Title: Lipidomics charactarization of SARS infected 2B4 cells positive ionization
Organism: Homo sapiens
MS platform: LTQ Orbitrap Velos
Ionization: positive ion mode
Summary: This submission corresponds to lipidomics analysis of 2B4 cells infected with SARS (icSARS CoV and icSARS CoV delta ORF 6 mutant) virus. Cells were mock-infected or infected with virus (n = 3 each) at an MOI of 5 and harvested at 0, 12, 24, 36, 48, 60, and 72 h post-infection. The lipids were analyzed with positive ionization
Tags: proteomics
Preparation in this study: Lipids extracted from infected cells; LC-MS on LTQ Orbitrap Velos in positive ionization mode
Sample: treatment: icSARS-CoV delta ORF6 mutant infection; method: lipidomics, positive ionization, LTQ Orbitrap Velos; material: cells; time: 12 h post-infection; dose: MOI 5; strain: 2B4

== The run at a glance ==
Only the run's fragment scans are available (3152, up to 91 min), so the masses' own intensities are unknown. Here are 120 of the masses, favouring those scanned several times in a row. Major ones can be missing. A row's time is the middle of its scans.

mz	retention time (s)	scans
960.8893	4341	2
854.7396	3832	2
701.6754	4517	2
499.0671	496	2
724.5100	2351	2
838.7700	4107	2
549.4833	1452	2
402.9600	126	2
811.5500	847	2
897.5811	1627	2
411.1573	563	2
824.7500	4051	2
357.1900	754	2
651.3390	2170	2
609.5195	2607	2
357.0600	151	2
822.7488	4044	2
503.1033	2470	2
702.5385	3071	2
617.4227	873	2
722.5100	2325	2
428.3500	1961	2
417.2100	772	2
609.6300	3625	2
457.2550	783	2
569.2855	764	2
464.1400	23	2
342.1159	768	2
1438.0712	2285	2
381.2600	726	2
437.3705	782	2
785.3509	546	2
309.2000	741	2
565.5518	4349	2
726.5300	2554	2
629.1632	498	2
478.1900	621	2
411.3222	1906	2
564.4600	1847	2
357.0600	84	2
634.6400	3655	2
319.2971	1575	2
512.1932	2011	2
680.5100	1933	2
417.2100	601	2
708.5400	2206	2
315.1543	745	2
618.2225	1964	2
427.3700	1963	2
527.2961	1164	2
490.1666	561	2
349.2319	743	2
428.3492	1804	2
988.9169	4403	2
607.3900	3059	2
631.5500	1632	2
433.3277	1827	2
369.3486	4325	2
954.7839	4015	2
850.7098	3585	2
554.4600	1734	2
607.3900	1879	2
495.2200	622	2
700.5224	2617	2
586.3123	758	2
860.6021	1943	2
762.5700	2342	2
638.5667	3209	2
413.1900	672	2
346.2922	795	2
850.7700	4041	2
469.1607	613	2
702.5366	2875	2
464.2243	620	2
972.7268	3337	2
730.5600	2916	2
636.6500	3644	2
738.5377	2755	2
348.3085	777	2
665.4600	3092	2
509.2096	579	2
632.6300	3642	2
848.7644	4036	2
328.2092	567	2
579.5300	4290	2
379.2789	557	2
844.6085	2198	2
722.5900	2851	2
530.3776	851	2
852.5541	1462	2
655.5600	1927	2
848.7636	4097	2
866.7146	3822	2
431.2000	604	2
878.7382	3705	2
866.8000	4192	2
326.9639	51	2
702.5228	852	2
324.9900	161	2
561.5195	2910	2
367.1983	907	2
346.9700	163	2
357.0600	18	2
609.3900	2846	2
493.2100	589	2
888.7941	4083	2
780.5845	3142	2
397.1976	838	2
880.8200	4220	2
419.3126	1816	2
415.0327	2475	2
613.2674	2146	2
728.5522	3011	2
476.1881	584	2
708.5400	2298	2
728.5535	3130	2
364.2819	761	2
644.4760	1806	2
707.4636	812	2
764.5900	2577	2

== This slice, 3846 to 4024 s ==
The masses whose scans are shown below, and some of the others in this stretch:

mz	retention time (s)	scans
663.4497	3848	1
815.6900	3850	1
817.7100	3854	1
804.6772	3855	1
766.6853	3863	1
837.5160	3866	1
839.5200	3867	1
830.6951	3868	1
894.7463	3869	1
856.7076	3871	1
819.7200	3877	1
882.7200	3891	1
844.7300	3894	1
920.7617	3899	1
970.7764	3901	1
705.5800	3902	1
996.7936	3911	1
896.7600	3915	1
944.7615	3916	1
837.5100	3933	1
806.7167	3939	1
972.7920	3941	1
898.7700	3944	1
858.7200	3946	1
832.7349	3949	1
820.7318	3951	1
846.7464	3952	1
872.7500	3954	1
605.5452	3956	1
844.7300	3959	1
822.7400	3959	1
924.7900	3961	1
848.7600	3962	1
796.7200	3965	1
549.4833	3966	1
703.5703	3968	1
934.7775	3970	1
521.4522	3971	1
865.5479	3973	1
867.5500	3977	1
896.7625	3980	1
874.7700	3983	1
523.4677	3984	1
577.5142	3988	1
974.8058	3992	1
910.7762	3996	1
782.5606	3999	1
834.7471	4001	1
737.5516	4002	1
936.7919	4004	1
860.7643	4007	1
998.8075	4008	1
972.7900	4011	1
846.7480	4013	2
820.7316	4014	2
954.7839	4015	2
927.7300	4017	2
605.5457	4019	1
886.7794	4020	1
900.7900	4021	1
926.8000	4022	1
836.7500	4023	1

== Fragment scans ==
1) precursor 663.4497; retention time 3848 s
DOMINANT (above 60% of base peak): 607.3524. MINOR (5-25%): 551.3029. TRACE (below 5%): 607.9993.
The ion is C42H64O4P+. A better scan would help confirm this. Much of the strong signal is not assigned to this ion.

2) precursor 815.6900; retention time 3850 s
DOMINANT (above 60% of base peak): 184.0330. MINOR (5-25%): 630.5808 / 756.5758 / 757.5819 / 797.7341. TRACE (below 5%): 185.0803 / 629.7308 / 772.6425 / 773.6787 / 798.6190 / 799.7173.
Best ion formula, uncertain: C47H96N2O6P+. A better scan would help confirm this. Much of the strong signal is not assigned to this ion.

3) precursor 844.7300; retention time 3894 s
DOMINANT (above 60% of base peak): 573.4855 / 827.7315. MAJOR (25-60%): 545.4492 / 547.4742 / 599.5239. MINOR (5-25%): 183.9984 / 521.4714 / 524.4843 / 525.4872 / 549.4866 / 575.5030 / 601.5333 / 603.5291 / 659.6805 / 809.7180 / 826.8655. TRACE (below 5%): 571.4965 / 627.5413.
The ion is C53H98NO6+. Likely class: Glycerolipids.
Assigned peaks:
  827.7315 = C53H97NO5+•
  809.7180 = C53H95NO4+•
  603.5291 = C39H71O4+
  601.5333 = C36H73O6+
  599.5239 = C39H69NO3+•
  573.4855 = C37H65O4+
  549.4866 = C35H65O4+
  183.9984 = C7H4O6+•

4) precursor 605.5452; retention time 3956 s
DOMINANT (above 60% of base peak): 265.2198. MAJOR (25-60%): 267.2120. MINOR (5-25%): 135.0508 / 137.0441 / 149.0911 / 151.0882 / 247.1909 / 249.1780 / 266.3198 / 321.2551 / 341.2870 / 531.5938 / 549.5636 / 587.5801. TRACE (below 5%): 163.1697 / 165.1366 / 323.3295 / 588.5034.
Best ion formula, uncertain: C39H73O4+.

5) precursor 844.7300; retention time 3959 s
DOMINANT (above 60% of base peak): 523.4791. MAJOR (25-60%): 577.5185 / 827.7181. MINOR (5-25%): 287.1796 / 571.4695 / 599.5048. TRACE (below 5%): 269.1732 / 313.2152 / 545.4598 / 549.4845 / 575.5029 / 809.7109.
The ion is C53H98NO6+. A better scan would help confirm this.

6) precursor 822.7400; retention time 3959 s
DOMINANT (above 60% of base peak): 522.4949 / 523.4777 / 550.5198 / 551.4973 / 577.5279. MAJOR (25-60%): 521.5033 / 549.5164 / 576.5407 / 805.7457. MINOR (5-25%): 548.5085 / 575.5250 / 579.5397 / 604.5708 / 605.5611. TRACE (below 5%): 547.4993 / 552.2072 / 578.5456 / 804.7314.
Best ion formula, uncertain: C51H98NO6+. The selected precursor is its M+2 isotope peak.

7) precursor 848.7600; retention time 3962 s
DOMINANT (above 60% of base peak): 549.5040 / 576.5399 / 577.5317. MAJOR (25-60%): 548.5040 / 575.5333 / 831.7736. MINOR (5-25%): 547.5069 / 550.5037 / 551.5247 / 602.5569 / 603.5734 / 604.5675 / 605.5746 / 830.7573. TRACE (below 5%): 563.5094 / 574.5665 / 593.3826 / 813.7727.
Best ion formula, uncertain: C53H102NO6+. A better scan would help confirm this.

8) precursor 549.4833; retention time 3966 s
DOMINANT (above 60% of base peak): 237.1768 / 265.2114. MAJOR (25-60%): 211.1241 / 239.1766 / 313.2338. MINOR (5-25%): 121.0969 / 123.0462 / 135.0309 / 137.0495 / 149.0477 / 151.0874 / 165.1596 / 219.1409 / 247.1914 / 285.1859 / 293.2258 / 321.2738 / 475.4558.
The ion is C35H65O4+. A better scan would help confirm this.

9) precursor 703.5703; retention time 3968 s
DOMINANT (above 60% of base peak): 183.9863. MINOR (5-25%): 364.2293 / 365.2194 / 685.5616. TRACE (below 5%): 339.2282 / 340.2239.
Precursor loses H2O to 685.5616. Tentative formulas, best first: C39H80N2O6P+, score 0.88. The first would be C39H79N2O6P as [M+H]+.

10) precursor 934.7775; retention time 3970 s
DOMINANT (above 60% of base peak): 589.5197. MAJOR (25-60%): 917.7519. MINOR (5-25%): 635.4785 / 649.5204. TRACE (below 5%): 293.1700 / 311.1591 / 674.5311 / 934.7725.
The ion is C60H104NO6+. Likely class: Glycerolipids.
Assigned peaks:
  934.7725 = C60H104NO6+ (precursor)
  917.7519 = C60H101O6+ (loss of NH3)
  649.5204 = C39H71NO6+•
  589.5197 = C41H67NO+•

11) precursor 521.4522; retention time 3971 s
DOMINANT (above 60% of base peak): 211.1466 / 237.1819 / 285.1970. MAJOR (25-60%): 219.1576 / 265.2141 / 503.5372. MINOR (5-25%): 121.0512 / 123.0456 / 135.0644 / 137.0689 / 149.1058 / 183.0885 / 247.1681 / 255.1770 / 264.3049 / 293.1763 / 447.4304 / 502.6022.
The ion is C33H61O4+. A better scan would help confirm this.

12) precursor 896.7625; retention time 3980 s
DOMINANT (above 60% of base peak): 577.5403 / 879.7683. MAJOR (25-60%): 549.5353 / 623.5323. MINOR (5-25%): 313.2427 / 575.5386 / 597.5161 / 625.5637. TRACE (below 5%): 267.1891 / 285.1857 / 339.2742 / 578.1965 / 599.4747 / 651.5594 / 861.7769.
Best ion formula, uncertain: C57H102NO6+.
Assigned peaks:
  549.5353 = C40H69+

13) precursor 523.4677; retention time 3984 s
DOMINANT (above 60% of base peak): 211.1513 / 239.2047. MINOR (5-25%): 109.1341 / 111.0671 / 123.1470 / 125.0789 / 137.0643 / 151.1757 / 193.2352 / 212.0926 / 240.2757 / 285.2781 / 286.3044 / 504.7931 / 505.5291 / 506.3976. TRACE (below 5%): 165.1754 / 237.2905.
The ion is C33H63O4+. A better scan would help confirm this.

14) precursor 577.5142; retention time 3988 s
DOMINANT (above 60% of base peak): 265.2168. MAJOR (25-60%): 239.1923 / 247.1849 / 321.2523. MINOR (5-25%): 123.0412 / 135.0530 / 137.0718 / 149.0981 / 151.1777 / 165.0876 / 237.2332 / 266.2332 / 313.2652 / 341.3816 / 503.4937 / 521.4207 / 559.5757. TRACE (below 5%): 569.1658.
Best ion formula, uncertain: C37H69O4+. A better scan would help confirm this.

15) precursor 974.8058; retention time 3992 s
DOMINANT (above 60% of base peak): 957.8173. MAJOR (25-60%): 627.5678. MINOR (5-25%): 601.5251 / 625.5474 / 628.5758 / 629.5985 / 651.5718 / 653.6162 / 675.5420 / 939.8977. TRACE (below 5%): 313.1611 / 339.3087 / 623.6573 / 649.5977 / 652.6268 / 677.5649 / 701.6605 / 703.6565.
Best ion formula, uncertain: C63H108NO6+. A better scan would help confirm this.

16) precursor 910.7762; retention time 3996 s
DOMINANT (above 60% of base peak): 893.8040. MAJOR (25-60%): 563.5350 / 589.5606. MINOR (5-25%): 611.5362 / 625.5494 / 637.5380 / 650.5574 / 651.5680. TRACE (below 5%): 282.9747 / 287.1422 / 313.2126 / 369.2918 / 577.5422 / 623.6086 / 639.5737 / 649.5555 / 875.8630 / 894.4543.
Best ion formula, uncertain: C58H104NO6+. A better scan would help confirm this.

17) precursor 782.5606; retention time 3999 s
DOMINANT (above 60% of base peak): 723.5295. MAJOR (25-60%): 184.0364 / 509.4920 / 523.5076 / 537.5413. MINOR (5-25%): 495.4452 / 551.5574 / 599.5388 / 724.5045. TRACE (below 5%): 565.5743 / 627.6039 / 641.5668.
Tentatively the lipid PC 36:4 (C44H80NO8P, [M+H]+). A better scan would help confirm this.
Assigned peaks:
  723.5295 = C42H76O7P+ (loss of C2H5NO)
  523.5076 = C37H65N+•
  509.4920 = C36H63N+•
  184.0364 = C4H11NO5P+

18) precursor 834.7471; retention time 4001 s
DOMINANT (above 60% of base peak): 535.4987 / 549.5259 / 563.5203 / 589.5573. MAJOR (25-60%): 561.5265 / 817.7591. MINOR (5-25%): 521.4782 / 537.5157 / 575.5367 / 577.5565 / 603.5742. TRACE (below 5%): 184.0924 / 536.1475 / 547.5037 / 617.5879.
Best ion formula, uncertain: C52H100NO6+. A better scan would help confirm this.

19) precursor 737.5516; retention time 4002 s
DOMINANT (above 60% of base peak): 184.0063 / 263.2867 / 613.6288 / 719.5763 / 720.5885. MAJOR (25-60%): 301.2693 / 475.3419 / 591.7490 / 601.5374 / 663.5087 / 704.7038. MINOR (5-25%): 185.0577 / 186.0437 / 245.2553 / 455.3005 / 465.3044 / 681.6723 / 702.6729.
Best ion formula, uncertain: C42H78N2O6P+. A better scan would help confirm this. Much of the strong signal is not assigned to this ion.

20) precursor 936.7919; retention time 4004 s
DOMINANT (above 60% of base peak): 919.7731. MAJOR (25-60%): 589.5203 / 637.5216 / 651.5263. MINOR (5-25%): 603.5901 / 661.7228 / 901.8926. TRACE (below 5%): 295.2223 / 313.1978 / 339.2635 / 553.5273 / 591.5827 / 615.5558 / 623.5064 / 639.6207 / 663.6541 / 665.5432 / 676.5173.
The ion is C60H106NO6+.
Assigned peaks:
  919.7731 = C60H103O6+ (loss of NH3)
  637.5216 = C38H71NO6+•
  589.5203 = C41H67NO+•
  313.1978 = C17H29O5+

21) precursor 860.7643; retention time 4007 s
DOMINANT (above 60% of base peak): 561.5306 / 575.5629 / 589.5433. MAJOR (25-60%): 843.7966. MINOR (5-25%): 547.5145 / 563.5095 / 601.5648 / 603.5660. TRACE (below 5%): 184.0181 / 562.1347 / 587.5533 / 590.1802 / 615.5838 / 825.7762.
Best ion formula, uncertain: C54H102NO6+.

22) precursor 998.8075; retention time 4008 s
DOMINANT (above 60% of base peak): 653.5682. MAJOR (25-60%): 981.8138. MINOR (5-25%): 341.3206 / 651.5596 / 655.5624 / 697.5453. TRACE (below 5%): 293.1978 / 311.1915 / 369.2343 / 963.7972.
Likely formula C65H104O6 ([M+NH4]+, ion C65H108NO6+). Likely class: Glycerolipids. A better scan would help confirm this.
Assigned peaks:
  655.5624 = C43H75O4+
  653.5682 = C40H77O6+

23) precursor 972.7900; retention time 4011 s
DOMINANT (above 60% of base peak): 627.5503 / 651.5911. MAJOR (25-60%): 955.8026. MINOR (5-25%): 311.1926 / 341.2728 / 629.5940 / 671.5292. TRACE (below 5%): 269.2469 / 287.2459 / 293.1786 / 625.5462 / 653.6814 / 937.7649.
The ion is C61H107NNaO6+. This ion alone may not settle the call.
Assigned peaks:
  627.5503 = C38H75O6+
  625.5462 = C40H74NaO3+

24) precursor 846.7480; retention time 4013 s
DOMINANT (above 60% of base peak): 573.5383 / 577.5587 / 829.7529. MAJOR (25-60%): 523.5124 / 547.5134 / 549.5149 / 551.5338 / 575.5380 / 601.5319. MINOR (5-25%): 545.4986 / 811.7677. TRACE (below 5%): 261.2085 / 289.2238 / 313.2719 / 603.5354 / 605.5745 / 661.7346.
Best ion formula, uncertain: C53H100NO6+.

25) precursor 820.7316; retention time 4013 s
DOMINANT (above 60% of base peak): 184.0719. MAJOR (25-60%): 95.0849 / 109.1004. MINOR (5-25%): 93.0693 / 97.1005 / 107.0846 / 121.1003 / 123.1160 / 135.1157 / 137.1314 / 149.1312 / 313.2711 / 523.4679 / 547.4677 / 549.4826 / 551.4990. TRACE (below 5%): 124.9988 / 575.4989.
Fragments with one fitting formula: 149.1312 C11H17+, 137.1314 C10H17+, 135.1157 C10H15+, 123.1160 C9H15+, 121.1003 C9H13+, 109.1004 C8H13+, 107.0846 C8H11+, 97.1005 C7H13+, 95.0849 C7H11+, 93.0693 C7H9+.

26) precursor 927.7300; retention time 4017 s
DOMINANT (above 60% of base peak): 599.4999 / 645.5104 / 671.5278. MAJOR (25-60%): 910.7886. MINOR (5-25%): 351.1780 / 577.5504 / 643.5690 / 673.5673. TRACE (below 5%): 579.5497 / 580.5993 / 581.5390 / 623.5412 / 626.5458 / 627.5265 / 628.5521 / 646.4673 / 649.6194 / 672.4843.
The ion is C59H100NaO6+. A better scan would help confirm this.

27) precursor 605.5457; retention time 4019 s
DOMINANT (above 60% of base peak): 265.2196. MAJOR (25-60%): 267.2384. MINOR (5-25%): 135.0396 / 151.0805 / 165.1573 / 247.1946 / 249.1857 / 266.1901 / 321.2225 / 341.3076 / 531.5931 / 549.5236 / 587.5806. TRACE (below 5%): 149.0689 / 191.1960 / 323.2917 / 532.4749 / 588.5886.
Best ion formula, uncertain: C39H73O4+.

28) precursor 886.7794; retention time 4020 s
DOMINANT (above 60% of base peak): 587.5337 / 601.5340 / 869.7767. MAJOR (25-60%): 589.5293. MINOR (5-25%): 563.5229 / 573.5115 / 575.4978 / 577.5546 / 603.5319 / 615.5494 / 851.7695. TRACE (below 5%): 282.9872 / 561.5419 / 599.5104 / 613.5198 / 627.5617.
The ion is C56H104NO6+.
Assigned peaks:
  869.7767 = C56H103NO5+•
  851.7695 = C56H101NO4+•
  615.5494 = C37H75O6+
  603.5319 = C39H71O4+
  601.5340 = C36H73O6+
  587.5337 = C39H71O3+
  575.4978 = C37H67O4+

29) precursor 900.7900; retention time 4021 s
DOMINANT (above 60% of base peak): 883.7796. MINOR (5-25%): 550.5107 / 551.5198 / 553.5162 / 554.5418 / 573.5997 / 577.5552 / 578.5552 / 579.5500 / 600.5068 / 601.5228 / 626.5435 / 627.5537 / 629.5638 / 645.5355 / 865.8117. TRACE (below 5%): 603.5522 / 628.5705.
Best ion formula, uncertain: C57H104NO6+. The selected precursor is its M+2 isotope peak.

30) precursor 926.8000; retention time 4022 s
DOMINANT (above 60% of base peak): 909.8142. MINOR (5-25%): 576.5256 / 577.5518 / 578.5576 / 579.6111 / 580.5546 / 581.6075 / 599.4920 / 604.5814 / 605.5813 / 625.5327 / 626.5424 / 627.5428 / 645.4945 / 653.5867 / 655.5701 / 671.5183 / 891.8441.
Best ion formula, uncertain: C59H106NO6+. The selected precursor is its M+2 isotope peak.

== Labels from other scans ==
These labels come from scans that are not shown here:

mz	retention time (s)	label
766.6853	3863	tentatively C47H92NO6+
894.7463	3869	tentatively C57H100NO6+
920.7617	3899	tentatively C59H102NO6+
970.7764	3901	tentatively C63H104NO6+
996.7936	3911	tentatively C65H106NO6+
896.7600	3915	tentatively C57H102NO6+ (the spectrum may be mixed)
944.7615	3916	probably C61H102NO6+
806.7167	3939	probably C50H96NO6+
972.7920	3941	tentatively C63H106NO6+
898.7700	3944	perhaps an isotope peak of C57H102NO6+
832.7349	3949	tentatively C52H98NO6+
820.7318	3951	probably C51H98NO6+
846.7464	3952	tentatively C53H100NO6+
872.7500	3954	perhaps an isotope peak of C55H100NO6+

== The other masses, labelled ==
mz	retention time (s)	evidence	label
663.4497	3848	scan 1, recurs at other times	probably C42H64O4P+ (the spectrum may be mixed) (perhaps background, or a peak's tail)
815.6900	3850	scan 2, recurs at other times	tentatively C47H96N2O6P+ (the spectrum may be mixed) (perhaps background, or a peak's tail)
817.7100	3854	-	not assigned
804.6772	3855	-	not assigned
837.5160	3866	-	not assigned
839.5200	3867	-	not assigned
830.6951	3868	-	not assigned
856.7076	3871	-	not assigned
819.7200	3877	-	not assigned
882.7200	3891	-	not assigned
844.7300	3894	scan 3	C53H98NO6+
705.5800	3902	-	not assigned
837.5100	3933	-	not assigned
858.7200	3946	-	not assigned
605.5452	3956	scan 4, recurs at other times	tentatively C39H73O4+ (perhaps background, or a peak's tail)
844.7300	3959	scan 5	probably C53H98NO6+
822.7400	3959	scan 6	perhaps an isotope peak of C51H98NO6+
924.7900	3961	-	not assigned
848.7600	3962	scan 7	tentatively C53H102NO6+
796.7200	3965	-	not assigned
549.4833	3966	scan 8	probably C35H65O4+
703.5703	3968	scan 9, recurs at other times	not assigned (perhaps background, or a peak's tail)
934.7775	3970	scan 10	C60H104NO6+
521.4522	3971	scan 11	probably C33H61O4+
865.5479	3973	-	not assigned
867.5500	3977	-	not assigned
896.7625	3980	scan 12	tentatively C57H102NO6+
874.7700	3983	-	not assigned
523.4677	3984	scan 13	probably C33H63O4+
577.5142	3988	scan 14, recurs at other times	tentatively C37H69O4+ (perhaps background, or a peak's tail)
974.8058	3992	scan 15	tentatively C63H108NO6+
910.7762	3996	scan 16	tentatively C58H104NO6+
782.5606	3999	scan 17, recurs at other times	tentatively PC 36:4, C44H80NO8P [M+H]+ (perhaps background, or a peak's tail)
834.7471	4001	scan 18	tentatively C52H100NO6+
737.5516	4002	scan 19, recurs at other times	tentatively C42H78N2O6P+ (the spectrum may be mixed) (perhaps background, or a peak's tail)
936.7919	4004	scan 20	C60H106NO6+
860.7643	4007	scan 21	tentatively C54H102NO6+
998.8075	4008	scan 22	probably C65H104O6 [M+NH4]+
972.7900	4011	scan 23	probably C61H107NNaO6+
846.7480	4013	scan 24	tentatively C53H100NO6+
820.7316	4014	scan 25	not assigned
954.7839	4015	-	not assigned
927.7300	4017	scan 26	probably C59H100NaO6+
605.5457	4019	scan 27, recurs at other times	tentatively C39H73O4+ (perhaps background, or a peak's tail)
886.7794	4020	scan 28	C56H104NO6+
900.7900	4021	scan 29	perhaps an isotope peak of C57H104NO6+
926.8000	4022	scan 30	perhaps an isotope peak of C59H106NO6+
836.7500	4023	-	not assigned